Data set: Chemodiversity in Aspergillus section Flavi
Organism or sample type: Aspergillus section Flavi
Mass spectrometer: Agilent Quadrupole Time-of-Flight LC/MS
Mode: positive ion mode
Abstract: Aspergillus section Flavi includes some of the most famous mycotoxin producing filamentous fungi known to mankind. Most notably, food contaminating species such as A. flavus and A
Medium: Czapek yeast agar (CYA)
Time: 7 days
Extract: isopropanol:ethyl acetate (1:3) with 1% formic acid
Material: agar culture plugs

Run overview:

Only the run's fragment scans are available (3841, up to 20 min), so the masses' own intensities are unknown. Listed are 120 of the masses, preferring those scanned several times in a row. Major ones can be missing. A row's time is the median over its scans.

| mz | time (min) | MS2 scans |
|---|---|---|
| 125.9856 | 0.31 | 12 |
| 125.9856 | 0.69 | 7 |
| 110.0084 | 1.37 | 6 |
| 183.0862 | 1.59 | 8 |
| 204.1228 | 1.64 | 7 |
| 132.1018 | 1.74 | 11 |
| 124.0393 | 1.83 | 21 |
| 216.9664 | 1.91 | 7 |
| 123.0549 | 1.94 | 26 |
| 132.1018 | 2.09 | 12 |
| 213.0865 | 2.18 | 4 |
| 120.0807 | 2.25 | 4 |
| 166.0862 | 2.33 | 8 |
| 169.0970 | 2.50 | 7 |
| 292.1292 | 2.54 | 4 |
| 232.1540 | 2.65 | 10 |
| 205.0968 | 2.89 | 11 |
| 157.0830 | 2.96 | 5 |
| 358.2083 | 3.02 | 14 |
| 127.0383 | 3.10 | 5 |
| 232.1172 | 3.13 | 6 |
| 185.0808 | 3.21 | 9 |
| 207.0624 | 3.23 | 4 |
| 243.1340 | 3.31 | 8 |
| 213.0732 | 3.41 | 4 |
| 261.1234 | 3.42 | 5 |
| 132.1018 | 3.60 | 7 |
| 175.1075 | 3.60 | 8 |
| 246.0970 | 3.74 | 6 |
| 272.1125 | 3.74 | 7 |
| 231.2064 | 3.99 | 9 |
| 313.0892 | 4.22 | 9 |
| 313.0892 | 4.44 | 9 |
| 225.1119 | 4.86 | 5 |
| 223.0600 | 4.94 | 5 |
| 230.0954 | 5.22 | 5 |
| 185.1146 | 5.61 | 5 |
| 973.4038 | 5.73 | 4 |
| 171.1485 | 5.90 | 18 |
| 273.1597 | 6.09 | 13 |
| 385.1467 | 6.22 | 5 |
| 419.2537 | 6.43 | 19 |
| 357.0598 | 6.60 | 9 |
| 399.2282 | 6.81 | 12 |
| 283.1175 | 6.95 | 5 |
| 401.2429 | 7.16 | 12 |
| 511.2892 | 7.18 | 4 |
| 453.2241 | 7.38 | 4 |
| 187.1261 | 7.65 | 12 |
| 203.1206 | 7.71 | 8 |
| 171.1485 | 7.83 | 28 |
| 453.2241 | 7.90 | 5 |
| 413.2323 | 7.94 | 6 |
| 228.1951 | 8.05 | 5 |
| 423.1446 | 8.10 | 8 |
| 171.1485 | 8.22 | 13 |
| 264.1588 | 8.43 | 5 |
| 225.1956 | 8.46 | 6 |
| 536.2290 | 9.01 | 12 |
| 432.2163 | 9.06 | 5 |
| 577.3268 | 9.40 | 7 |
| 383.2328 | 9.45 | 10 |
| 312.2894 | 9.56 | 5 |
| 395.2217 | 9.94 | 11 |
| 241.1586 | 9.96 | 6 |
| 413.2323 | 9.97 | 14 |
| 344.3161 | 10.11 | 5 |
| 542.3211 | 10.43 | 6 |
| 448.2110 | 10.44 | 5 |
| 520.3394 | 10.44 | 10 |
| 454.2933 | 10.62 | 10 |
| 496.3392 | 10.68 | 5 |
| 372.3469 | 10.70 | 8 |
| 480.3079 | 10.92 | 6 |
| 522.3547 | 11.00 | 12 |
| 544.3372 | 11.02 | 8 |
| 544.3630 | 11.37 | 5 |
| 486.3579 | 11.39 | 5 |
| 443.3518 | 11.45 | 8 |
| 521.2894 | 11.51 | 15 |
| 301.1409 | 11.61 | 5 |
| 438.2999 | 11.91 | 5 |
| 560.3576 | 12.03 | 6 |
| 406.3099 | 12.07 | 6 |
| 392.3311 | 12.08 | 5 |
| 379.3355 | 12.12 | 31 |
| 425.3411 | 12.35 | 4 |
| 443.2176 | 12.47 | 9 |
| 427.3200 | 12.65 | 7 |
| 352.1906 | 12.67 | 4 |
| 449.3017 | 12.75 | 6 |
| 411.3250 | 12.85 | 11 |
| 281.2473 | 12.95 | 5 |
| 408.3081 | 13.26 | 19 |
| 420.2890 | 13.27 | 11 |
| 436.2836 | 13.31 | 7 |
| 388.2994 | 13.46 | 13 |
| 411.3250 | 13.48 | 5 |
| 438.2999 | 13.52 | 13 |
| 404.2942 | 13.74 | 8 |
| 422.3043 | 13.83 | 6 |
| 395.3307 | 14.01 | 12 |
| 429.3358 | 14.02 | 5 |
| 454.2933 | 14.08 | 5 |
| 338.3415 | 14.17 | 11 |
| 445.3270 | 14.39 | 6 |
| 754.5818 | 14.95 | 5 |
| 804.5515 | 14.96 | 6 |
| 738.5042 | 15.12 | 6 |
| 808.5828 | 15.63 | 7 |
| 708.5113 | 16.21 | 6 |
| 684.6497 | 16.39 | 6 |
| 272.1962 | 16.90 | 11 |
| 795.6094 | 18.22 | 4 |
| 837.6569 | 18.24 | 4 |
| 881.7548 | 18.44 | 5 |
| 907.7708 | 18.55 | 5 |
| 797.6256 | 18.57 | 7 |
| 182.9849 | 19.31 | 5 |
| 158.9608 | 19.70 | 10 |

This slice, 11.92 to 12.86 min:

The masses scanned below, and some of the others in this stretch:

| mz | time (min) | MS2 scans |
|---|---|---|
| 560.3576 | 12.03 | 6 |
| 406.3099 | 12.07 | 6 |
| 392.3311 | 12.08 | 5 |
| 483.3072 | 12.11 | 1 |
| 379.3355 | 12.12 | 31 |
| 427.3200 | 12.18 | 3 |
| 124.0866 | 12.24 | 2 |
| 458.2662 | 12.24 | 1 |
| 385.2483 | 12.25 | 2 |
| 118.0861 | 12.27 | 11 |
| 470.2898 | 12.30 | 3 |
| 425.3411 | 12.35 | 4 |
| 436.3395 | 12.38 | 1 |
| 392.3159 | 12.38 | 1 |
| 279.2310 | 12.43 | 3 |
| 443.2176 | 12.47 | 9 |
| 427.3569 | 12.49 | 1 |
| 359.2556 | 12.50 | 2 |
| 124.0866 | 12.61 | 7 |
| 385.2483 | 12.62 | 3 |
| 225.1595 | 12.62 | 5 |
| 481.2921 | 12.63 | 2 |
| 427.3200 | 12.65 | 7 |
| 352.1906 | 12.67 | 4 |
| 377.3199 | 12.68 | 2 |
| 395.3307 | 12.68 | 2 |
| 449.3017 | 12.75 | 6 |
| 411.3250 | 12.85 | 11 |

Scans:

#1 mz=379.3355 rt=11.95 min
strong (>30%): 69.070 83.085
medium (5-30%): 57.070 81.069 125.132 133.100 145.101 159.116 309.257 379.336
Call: The ion is C28H43+. Class: Steroids and steroid derivatives.
Assigned peaks:
57.070 = C4H9+
69.070 = C5H9+
81.069 = C6H9+
83.085 = C6H11+
125.132 = C9H17+
145.101 = C11H13+
159.116 = C12H15+
309.257 = C23H33+
379.336 = C28H43+ precursor
Chance of each structure:
Ergosterol, CC(C)C(C)C=CC(C)C1CCC2C3=CC=C4CC(O)CCC4(C)C3CCC21C as [M+H-H2O]+ (0.26)
CC(C)C(C)C=CC(C)C1CCC2C3C(O)C=C4CC(O)CCC4(C)C3CCC12C as [M+H-2H2O]+ (0.08)
CC1=C(C=CC2=CCCC3(C)C2CCC3C(C)C=CC(C)C(C)C)CC(O)CC1 as [M+H-H2O]+ (0.04)
ergosta-7,22-diene-3beta,6beta-diol, CC(C)C(C)C=CC(C)C1CCC2C3=CC(O)C4CC(O)CCC4(C)C3CCC21C as [M+H-2H2O]+ (0.03)
not listed (0.59)

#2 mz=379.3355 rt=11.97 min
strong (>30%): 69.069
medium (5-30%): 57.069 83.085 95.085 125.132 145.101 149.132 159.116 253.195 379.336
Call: The ion is C28H43+. Class: Steroids and steroid derivatives.
Assigned peaks:
57.069 = C4H9+
69.069 = C5H9+
83.085 = C6H11+
95.085 = C7H11+
125.132 = C9H17+
145.101 = C11H13+
149.132 = C11H17+
159.116 = C12H15+
253.195 = C19H25+
379.336 = C28H43+ precursor
Chance of each structure:
Ergosterol, CC(C)C(C)C=CC(C)C1CCC2C3=CC=C4CC(O)CCC4(C)C3CCC21C as [M+H-H2O]+ (0.26)
CC(C)C(C)C=CC(C)C1CCC2C3C(O)C=C4CC(O)CCC4(C)C3CCC12C as [M+H-2H2O]+ (0.08)
CC1=C(C=CC2=CCCC3(C)C2CCC3C(C)C=CC(C)C(C)C)CC(O)CC1 as [M+H-H2O]+ (0.04)
ergosta-7,22-diene-3beta,6beta-diol, CC(C)C(C)C=CC(C)C1CCC2C3=CC(O)C4CC(O)CCC4(C)C3CCC21C as [M+H-2H2O]+ (0.03)
not listed (0.59)

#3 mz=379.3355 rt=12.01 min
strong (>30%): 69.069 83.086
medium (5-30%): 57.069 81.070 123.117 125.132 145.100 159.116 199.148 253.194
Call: The ion is C28H43+.
Assigned peaks:
57.069 = C4H9+
69.069 = C5H9+
81.070 = C6H9+
83.086 = C6H11+
123.117 = C9H15+
125.132 = C9H17+
145.100 = C11H13+
159.116 = C12H15+
199.148 = C15H19+
253.194 = C19H25+
Chance of each structure:
Ergosterol, CC(C)C(C)C=CC(C)C1CCC2C3=CC=C4CC(O)CCC4(C)C3CCC21C as [M+H-H2O]+ (0.26)
CC(C)C(C)C=CC(C)C1CCC2C3C(O)C=C4CC(O)CCC4(C)C3CCC12C as [M+H-2H2O]+ (0.08)
CC1=C(C=CC2=CCCC3(C)C2CCC3C(C)C=CC(C)C(C)C)CC(O)CC1 as [M+H-H2O]+ (0.04)
ergosta-7,22-diene-3beta,6beta-diol, CC(C)C(C)C=CC(C)C1CCC2C3=CC(O)C4CC(O)CCC4(C)C3CCC21C as [M+H-2H2O]+ (0.03)
not listed (0.59)

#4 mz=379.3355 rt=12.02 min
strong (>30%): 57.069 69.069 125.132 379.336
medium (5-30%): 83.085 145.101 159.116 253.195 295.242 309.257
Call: The ion is C28H43+.
Assigned peaks:
57.069 = C4H9+
69.069 = C5H9+
83.085 = C6H11+
125.132 = C9H17+
145.101 = C11H13+
159.116 = C12H15+
253.195 = C19H25+
295.242 = C22H31+
309.257 = C23H33+
379.336 = C28H43+ precursor
Chance of each structure:
Ergosterol, CC(C)C(C)C=CC(C)C1CCC2C3=CC=C4CC(O)CCC4(C)C3CCC21C as [M+H-H2O]+ (0.26)
CC(C)C(C)C=CC(C)C1CCC2C3C(O)C=C4CC(O)CCC4(C)C3CCC12C as [M+H-2H2O]+ (0.08)
CC1=C(C=CC2=CCCC3(C)C2CCC3C(C)C=CC(C)C(C)C)CC(O)CC1 as [M+H-H2O]+ (0.04)
ergosta-7,22-diene-3beta,6beta-diol, CC(C)C(C)C=CC(C)C1CCC2C3=CC(O)C4CC(O)CCC4(C)C3CCC21C as [M+H-2H2O]+ (0.03)
not listed (0.59)

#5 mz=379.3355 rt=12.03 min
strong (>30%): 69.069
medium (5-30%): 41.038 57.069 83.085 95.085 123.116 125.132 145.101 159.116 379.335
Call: The ion is C28H43+. Class: Steroids and steroid derivatives.
Assigned peaks:
41.038 = C3H5+
57.069 = C4H9+
69.069 = C5H9+
83.085 = C6H11+
95.085 = C7H11+
123.116 = C9H15+
125.132 = C9H17+
145.101 = C11H13+
159.116 = C12H15+
379.335 = C28H43+ precursor
Chance of each structure:
Ergosterol, CC(C)C(C)C=CC(C)C1CCC2C3=CC=C4CC(O)CCC4(C)C3CCC21C as [M+H-H2O]+ (0.26)
CC(C)C(C)C=CC(C)C1CCC2C3C(O)C=C4CC(O)CCC4(C)C3CCC12C as [M+H-2H2O]+ (0.08)
CC1=C(C=CC2=CCCC3(C)C2CCC3C(C)C=CC(C)C(C)C)CC(O)CC1 as [M+H-H2O]+ (0.04)
ergosta-7,22-diene-3beta,6beta-diol, CC(C)C(C)C=CC(C)C1CCC2C3=CC(O)C4CC(O)CCC4(C)C3CCC21C as [M+H-2H2O]+ (0.03)
not listed (0.59)

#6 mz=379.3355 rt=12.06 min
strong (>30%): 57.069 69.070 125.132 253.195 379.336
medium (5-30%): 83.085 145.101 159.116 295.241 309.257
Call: The ion is C28H43+. Class: Steroids and steroid derivatives.
Assigned peaks:
57.069 = C4H9+
69.070 = C5H9+
83.085 = C6H11+
125.132 = C9H17+
145.101 = C11H13+
159.116 = C12H15+
253.195 = C19H25+
295.241 = C22H31+
309.257 = C23H33+
379.336 = C28H43+ precursor
Chance of each structure:
Ergosterol, CC(C)C(C)C=CC(C)C1CCC2C3=CC=C4CC(O)CCC4(C)C3CCC21C as [M+H-H2O]+ (0.26)
CC(C)C(C)C=CC(C)C1CCC2C3C(O)C=C4CC(O)CCC4(C)C3CCC12C as [M+H-2H2O]+ (0.08)
CC1=C(C=CC2=CCCC3(C)C2CCC3C(C)C=CC(C)C(C)C)CC(O)CC1 as [M+H-H2O]+ (0.04)
ergosta-7,22-diene-3beta,6beta-diol, CC(C)C(C)C=CC(C)C1CCC2C3=CC(O)C4CC(O)CCC4(C)C3CCC21C as [M+H-2H2O]+ (0.03)
not listed (0.59)

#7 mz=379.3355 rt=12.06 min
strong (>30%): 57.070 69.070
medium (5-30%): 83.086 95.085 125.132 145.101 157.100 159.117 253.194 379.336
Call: The ion is C28H43+.
Assigned peaks:
57.070 = C4H9+
69.070 = C5H9+
83.086 = C6H11+
95.085 = C7H11+
125.132 = C9H17+
145.101 = C11H13+
157.100 = C12H13+
159.117 = C12H15+
253.194 = C19H25+
379.336 = C28H43+ precursor
Chance of each structure:
Ergosterol, CC(C)C(C)C=CC(C)C1CCC2C3=CC=C4CC(O)CCC4(C)C3CCC21C as [M+H-H2O]+ (0.26)
CC(C)C(C)C=CC(C)C1CCC2C3C(O)C=C4CC(O)CCC4(C)C3CCC12C as [M+H-2H2O]+ (0.08)
CC1=C(C=CC2=CCCC3(C)C2CCC3C(C)C=CC(C)C(C)C)CC(O)CC1 as [M+H-H2O]+ (0.04)
ergosta-7,22-diene-3beta,6beta-diol, CC(C)C(C)C=CC(C)C1CCC2C3=CC(O)C4CC(O)CCC4(C)C3CCC21C as [M+H-2H2O]+ (0.03)
not listed (0.59)

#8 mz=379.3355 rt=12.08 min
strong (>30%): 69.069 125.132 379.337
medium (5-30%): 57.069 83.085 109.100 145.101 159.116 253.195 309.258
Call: The ion is C28H43+. Class: Steroids and steroid derivatives.
Assigned peaks:
57.069 = C4H9+
69.069 = C5H9+
83.085 = C6H11+
109.100 = C8H13+
125.132 = C9H17+
145.101 = C11H13+
159.116 = C12H15+
253.195 = C19H25+
309.258 = C23H33+
379.337 = C28H43+ precursor
Chance of each structure:
Ergosterol, CC(C)C(C)C=CC(C)C1CCC2C3=CC=C4CC(O)CCC4(C)C3CCC21C as [M+H-H2O]+ (0.26)
CC(C)C(C)C=CC(C)C1CCC2C3C(O)C=C4CC(O)CCC4(C)C3CCC12C as [M+H-2H2O]+ (0.08)
CC1=C(C=CC2=CCCC3(C)C2CCC3C(C)C=CC(C)C(C)C)CC(O)CC1 as [M+H-H2O]+ (0.04)
ergosta-7,22-diene-3beta,6beta-diol, CC(C)C(C)C=CC(C)C1CCC2C3=CC(O)C4CC(O)CCC4(C)C3CCC21C as [M+H-2H2O]+ (0.03)
not listed (0.59)

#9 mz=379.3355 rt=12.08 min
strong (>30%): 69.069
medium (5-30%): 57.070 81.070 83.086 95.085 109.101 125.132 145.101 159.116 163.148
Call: The ion is C28H43+.
Assigned peaks:
57.070 = C4H9+
69.069 = C5H9+
81.070 = C6H9+
83.086 = C6H11+
95.085 = C7H11+
109.101 = C8H13+
125.132 = C9H17+
145.101 = C11H13+
159.116 = C12H15+
163.148 = C12H19+
Chance of each structure:
Ergosterol, CC(C)C(C)C=CC(C)C1CCC2C3=CC=C4CC(O)CCC4(C)C3CCC21C as [M+H-H2O]+ (0.26)
CC(C)C(C)C=CC(C)C1CCC2C3C(O)C=C4CC(O)CCC4(C)C3CCC12C as [M+H-2H2O]+ (0.08)
CC1=C(C=CC2=CCCC3(C)C2CCC3C(C)C=CC(C)C(C)C)CC(O)CC1 as [M+H-H2O]+ (0.04)
ergosta-7,22-diene-3beta,6beta-diol, CC(C)C(C)C=CC(C)C1CCC2C3=CC(O)C4CC(O)CCC4(C)C3CCC21C as [M+H-2H2O]+ (0.03)
not listed (0.59)

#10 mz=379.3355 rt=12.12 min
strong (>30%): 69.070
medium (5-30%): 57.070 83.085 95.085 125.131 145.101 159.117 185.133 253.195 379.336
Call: The ion is C28H43+.
Assigned peaks:
57.070 = C4H9+
69.070 = C5H9+
83.085 = C6H11+
95.085 = C7H11+
145.101 = C11H13+
159.117 = C12H15+
185.133 = C14H17+
253.195 = C19H25+
379.336 = C28H43+ precursor
Chance of each structure:
Ergosterol, CC(C)C(C)C=CC(C)C1CCC2C3=CC=C4CC(O)CCC4(C)C3CCC21C as [M+H-H2O]+ (0.26)
CC(C)C(C)C=CC(C)C1CCC2C3C(O)C=C4CC(O)CCC4(C)C3CCC12C as [M+H-2H2O]+ (0.08)
CC1=C(C=CC2=CCCC3(C)C2CCC3C(C)C=CC(C)C(C)C)CC(O)CC1 as [M+H-H2O]+ (0.04)
ergosta-7,22-diene-3beta,6beta-diol, CC(C)C(C)C=CC(C)C1CCC2C3=CC(O)C4CC(O)CCC4(C)C3CCC21C as [M+H-2H2O]+ (0.03)
not listed (0.59)

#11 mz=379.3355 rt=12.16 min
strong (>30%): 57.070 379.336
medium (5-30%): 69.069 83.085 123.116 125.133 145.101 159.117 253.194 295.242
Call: The ion is C28H43+.
Assigned peaks:
57.070 = C4H9+
69.069 = C5H9+
83.085 = C6H11+
123.116 = C9H15+
125.133 = C9H17+
145.101 = C11H13+
159.117 = C12H15+
253.194 = C19H25+
295.242 = C22H31+
379.336 = C28H43+ precursor
Chance of each structure:
Ergosterol, CC(C)C(C)C=CC(C)C1CCC2C3=CC=C4CC(O)CCC4(C)C3CCC21C as [M+H-H2O]+ (0.26)
CC(C)C(C)C=CC(C)C1CCC2C3C(O)C=C4CC(O)CCC4(C)C3CCC12C as [M+H-2H2O]+ (0.08)
CC1=C(C=CC2=CCCC3(C)C2CCC3C(C)C=CC(C)C(C)C)CC(O)CC1 as [M+H-H2O]+ (0.04)
ergosta-7,22-diene-3beta,6beta-diol, CC(C)C(C)C=CC(C)C1CCC2C3=CC(O)C4CC(O)CCC4(C)C3CCC21C as [M+H-2H2O]+ (0.03)
not listed (0.59)

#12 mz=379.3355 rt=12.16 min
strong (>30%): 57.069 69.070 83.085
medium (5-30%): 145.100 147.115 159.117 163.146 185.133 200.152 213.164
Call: The ion is C28H43+.
Assigned peaks:
57.069 = C4H9+
69.070 = C5H9+
83.085 = C6H11+
145.100 = C11H13+
159.117 = C12H15+
185.133 = C14H17+
213.164 = C16H21+

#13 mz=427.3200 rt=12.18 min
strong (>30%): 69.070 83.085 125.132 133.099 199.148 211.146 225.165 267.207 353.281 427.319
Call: Likely formula C28H42O3 ([M+H]+, ion C28H43O3+).

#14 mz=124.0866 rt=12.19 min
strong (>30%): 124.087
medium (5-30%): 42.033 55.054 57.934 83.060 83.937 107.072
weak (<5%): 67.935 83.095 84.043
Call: The ion is C6H10N3+.
Assigned peaks:
42.033 = C2H4N+
55.054 = C4H7+
83.060 = C4H7N2+
124.087 = C6H10N3+ precursor

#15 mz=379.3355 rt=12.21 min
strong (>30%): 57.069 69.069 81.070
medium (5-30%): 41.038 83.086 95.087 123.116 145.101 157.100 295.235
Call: The ion is C28H43+. Class: Steroids and steroid derivatives.
Assigned peaks:
41.038 = C3H5+
57.069 = C4H9+
69.069 = C5H9+
81.070 = C6H9+
83.086 = C6H11+
145.101 = C11H13+
157.100 = C12H13+
Chance of each structure:
Ergosterol, CC(C)C(C)C=CC(C)C1CCC2C3=CC=C4CC(O)CCC4(C)C3CCC21C as [M+H-H2O]+ (0.26)
CC(C)C(C)C=CC(C)C1CCC2C3C(O)C=C4CC(O)CCC4(C)C3CCC12C as [M+H-2H2O]+ (0.08)
CC1=C(C=CC2=CCCC3(C)C2CCC3C(C)C=CC(C)C(C)C)CC(O)CC1 as [M+H-H2O]+ (0.04)
ergosta-7,22-diene-3beta,6beta-diol, CC(C)C(C)C=CC(C)C1CCC2C3=CC(O)C4CC(O)CCC4(C)C3CCC21C as [M+H-2H2O]+ (0.03)
not listed (0.59)

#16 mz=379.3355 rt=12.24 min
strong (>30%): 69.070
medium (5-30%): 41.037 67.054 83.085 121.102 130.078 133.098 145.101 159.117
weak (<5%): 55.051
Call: The ion is C28H43+.
Assigned peaks:
67.054 = C5H7+
69.070 = C5H9+
83.085 = C6H11+
121.102 = C9H13+
130.078 = C10H10+•
145.101 = C11H13+
159.117 = C12H15+

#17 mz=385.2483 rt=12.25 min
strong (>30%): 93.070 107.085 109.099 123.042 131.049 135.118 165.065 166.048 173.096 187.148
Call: Likely formula C23H32N2O3 ([M+H]+, ion C23H33N2O3+).
Assigned peaks:
93.070 = C7H9+
107.085 = C8H11+
131.049 = C9H7O+
165.065 = C8H9N2O2+
173.096 = C12H13O+
187.148 = C14H19+

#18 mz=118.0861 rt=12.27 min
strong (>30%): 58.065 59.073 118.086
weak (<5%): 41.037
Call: The ion is C5H12NO2+.
Assigned peaks:
58.065 = C3H8N+
118.086 = C5H12NO2+ precursor

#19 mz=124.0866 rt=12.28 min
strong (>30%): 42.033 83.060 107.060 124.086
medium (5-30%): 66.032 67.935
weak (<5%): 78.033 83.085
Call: The ion is C6H10N3+.
Assigned peaks:
42.033 = C2H4N+
83.060 = C4H7N2+
107.060 = C6H7N2+
124.086 = C6H10N3+ precursor

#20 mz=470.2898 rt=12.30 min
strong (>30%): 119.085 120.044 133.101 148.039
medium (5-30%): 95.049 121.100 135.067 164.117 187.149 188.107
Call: Ion formula probably C28H40NO5+.
Assigned peaks:
95.049 = C6H7O+
119.085 = C9H11+
120.044 = C7H6NO+
133.101 = C10H13+
135.067 = C8H9NO+•
148.039 = C8H6NO2+
188.107 = C12H14NO+

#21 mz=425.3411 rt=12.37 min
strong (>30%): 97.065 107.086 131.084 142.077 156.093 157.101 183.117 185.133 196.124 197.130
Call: Ion formula probably C29H45O2+.
Assigned peaks:
97.065 = C6H9O+
107.086 = C8H11+
142.077 = C11H10+•
156.093 = C12H12+•
157.101 = C12H13+
183.117 = C14H15+
185.133 = C14H17+
196.124 = C15H16+•

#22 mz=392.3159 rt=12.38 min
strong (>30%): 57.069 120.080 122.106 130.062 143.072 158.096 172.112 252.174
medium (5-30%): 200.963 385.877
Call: Ion formula probably C24H42NO3+.
Assigned peaks:
120.080 = C8H10N+
158.096 = C11H12N+
172.112 = C12H14N+

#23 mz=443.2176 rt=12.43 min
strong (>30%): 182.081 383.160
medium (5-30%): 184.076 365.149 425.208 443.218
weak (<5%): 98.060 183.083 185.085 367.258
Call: The ion is C24H31N2O6+.
Assigned peaks:
98.060 = C5H8NO+
182.081 = C9H12NO3+
365.149 = C21H21N2O4+
383.160 = C21H23N2O5+
425.208 = C24H29N2O5+
443.218 = C24H31N2O6+ precursor

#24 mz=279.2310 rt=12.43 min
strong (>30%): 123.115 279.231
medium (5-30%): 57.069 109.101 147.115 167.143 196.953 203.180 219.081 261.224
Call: The ion is C18H31O2+. This scan alone may not settle the call.

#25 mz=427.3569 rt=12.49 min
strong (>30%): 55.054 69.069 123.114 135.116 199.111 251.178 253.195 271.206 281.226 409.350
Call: The ion is C29H47O2+.
Assigned peaks:
55.054 = C4H7+
69.069 = C5H9+
135.116 = C10H15+
199.111 = C14H15O+
253.195 = C19H25+
271.206 = C19H27O+
281.226 = C21H29+

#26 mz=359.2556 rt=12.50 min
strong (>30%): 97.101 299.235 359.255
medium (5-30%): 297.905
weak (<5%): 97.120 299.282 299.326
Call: Ion formula probably C21H36NaO3+.
Assigned peaks:
97.101 = C7H13+
299.235 = C21H31O+
359.255 = C21H36NaO3+ precursor

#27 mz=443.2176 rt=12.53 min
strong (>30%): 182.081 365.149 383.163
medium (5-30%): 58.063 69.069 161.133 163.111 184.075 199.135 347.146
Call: The ion is C24H31N2O6+.
Assigned peaks:
69.069 = C5H9+
161.133 = C12H17+
163.111 = C11H15O+
182.081 = C9H12NO3+
184.075 = C12H10NO+
199.135 = C14H17N+•
365.149 = C21H21N2O4+

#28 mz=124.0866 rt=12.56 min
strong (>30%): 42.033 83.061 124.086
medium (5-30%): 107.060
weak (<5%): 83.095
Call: The ion is C6H10N3+.
Assigned peaks:
42.033 = C2H4N+
83.061 = C4H7N2+
107.060 = C6H7N2+
124.086 = C6H10N3+ precursor

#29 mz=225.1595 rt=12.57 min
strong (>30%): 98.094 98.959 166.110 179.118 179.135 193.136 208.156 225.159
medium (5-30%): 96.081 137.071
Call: The ion is C12H21N2O2+. This scan alone may not settle the call. Much of the strong signal is not assigned to this ion.

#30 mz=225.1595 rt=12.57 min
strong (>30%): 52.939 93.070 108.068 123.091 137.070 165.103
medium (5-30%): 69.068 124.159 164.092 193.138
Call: The ion is C12H21N2O2+.
Assigned peaks:
93.070 = C7H9+
108.068 = C6H8N2+•
123.091 = C7H11N2+
137.070 = C7H9N2O+
165.103 = C9H13N2O+
Chance of each structure for C12H20N2O2 [M+H]+:
Aspergillic acid, CCC(C)c1cnc(CC(C)C)c(=O)n1O (0.19)
Neoaspergillic acid, CC(C)Cc1ncc(CC(C)C)[n+]([O-])c1O (0.05)
not listed (0.76)

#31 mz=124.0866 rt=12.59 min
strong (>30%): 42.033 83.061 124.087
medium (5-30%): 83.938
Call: The ion is C6H10N3+.
Assigned peaks:
42.033 = C2H4N+
83.061 = C4H7N2+
124.087 = C6H10N3+ precursor

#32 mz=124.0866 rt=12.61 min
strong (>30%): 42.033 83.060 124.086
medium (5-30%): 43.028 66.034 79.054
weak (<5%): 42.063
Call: The ion is C6H10N3+.
Assigned peaks:
42.033 = C2H4N+
66.034 = C4H4N+
83.060 = C4H7N2+
124.086 = C6H10N3+ precursor

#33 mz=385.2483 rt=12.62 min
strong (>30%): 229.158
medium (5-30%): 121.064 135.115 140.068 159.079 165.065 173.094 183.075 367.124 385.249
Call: Ion formula probably C23H33N2O3+. This scan alone may not settle the call.
Assigned peaks:
121.064 = C8H9O+
159.079 = C11H11O+
165.065 = C8H9N2O2+
183.075 = C8H11N2O3+
229.158 = C16H21O+
385.249 = C23H33N2O3+ precursor

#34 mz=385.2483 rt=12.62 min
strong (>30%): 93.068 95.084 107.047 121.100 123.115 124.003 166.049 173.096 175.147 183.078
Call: Ion formula probably C23H33N2O3+.
Assigned peaks:
95.084 = C7H11+
121.100 = C9H13+
166.049 = C8H8NO3+
173.096 = C12H13O+
175.147 = C13H19+

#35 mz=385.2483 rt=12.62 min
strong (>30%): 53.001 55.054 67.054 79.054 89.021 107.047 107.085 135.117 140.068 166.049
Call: Ion formula probably C23H33N2O3+.
Assigned peaks:
55.054 = C4H7+
67.054 = C5H7+
79.054 = C6H7+
107.085 = C8H11+
135.117 = C10H15+
166.049 = C8H8NO3+

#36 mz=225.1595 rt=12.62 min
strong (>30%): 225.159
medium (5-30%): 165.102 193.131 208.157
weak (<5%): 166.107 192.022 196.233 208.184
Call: Likely formula C12H20N2O2 ([M+H]+, ion C12H21N2O2+).
Assigned peaks:
165.102 = C9H13N2O+
208.157 = C12H20N2O+•
225.159 = C12H21N2O2+ precursor
Chance of each structure for C12H20N2O2 [M+H]+:
Neoaspergillic acid, CC(C)Cc1ncc(CC(C)C)[n+]([O-])c1O (0.20)
Aspergillic acid, CCC(C)c1cnc(CC(C)C)c(=O)n1O (0.12)
[O-][NH+]1C2=C(CCCC2)[NH+]([O-])C2CCCCC21 (0.05)
3,6-bis(2-methylpropyl)-4-oxido-1H-pyrazin-4-ium-2-one, CC(C)Cc1c[n+]([O-])c(CC(C)C)c(=O)[nH]1 (0.03)
not listed (0.60)

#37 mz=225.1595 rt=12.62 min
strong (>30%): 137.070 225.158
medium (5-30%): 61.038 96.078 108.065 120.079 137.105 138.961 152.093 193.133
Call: Mass differences fit CH4O to 193.133. Fragments with one fitting formula: 152.093 C6H10N5+. No formula scored well. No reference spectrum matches.

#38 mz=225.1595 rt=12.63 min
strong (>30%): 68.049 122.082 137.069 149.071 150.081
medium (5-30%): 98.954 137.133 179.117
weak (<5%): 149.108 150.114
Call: Ion formula probably C12H21N2O2+. Much of the strong signal is not assigned to this ion.

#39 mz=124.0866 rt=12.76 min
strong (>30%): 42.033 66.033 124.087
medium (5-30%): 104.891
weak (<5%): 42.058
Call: Ion formula probably C6H10N3+.
Assigned peaks:
42.033 = C2H4N+
66.033 = C4H4N+
124.087 = C6H10N3+ precursor
Chance of each structure for C6H9N3 [M+H]+:
2-amino-4,6-dimethylpyrimidine, Cc1cc(C)nc(N)n1 (0.37)
not listed (0.63)

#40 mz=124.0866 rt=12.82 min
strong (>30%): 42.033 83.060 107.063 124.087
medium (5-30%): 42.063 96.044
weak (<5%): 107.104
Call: The ion is C6H10N3+. This scan alone may not settle the call.
Assigned peaks:
42.033 = C2H4N+
83.060 = C4H7N2+
124.087 = C6H10N3+ precursor

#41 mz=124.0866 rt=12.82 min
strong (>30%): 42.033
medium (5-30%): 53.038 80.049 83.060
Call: Likely formula C6H9N3 ([M+H]+, ion C6H10N3+).
Assigned peaks:
42.033 = C2H4N+
53.038 = C4H5+
80.049 = C5H6N+
83.060 = C4H7N2+
Chance of each structure for C6H9N3 [M+H]+:
2,4,6-trimethyl-1,3,5-triazine, Cc1nc(C)nc(C)n1 (0.23)
not listed (0.77)

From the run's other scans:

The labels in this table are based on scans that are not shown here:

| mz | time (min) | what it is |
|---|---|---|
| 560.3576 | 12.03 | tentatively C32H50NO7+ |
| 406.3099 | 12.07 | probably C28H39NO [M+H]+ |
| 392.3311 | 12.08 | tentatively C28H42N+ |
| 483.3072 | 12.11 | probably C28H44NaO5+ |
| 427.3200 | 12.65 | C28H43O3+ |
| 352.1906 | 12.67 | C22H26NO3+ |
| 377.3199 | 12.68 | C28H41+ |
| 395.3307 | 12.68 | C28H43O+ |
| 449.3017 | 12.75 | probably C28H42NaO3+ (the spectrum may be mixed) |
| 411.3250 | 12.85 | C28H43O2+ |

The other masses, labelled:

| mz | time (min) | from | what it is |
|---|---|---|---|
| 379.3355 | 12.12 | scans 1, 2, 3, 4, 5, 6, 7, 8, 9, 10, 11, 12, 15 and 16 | C28H43+ |
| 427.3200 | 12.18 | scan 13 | probably C28H42O3 [M+H]+ |
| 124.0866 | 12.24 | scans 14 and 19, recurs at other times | C6H10N3+ (perhaps background, or a peak's tail) |
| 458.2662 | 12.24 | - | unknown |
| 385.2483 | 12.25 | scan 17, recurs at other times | probably C23H32N2O3 [M+H]+ (perhaps background, or a peak's tail) |
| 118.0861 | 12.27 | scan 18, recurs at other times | C5H12NO2+ (perhaps background, or a peak's tail) |
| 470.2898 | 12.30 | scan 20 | tentatively C28H40NO5+ |
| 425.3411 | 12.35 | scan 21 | tentatively C29H45O2+ |
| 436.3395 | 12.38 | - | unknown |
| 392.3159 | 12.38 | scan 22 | tentatively C24H42NO3+ |
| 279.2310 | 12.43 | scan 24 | probably C18H31O2+ |
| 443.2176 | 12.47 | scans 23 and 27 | C24H31N2O6+ |
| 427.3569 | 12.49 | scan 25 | C29H47O2+ |
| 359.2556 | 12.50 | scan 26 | tentatively C21H36NaO3+ |
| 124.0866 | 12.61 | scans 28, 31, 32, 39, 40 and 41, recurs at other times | probably C6H9N3 [M+H]+ (perhaps background, or a peak's tail) |
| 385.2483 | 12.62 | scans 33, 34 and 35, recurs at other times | tentatively C23H33N2O3+ (perhaps background, or a peak's tail) |
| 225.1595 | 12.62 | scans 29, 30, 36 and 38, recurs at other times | probably C12H20N2O2 [M+H]+ (perhaps background, or a peak's tail) |
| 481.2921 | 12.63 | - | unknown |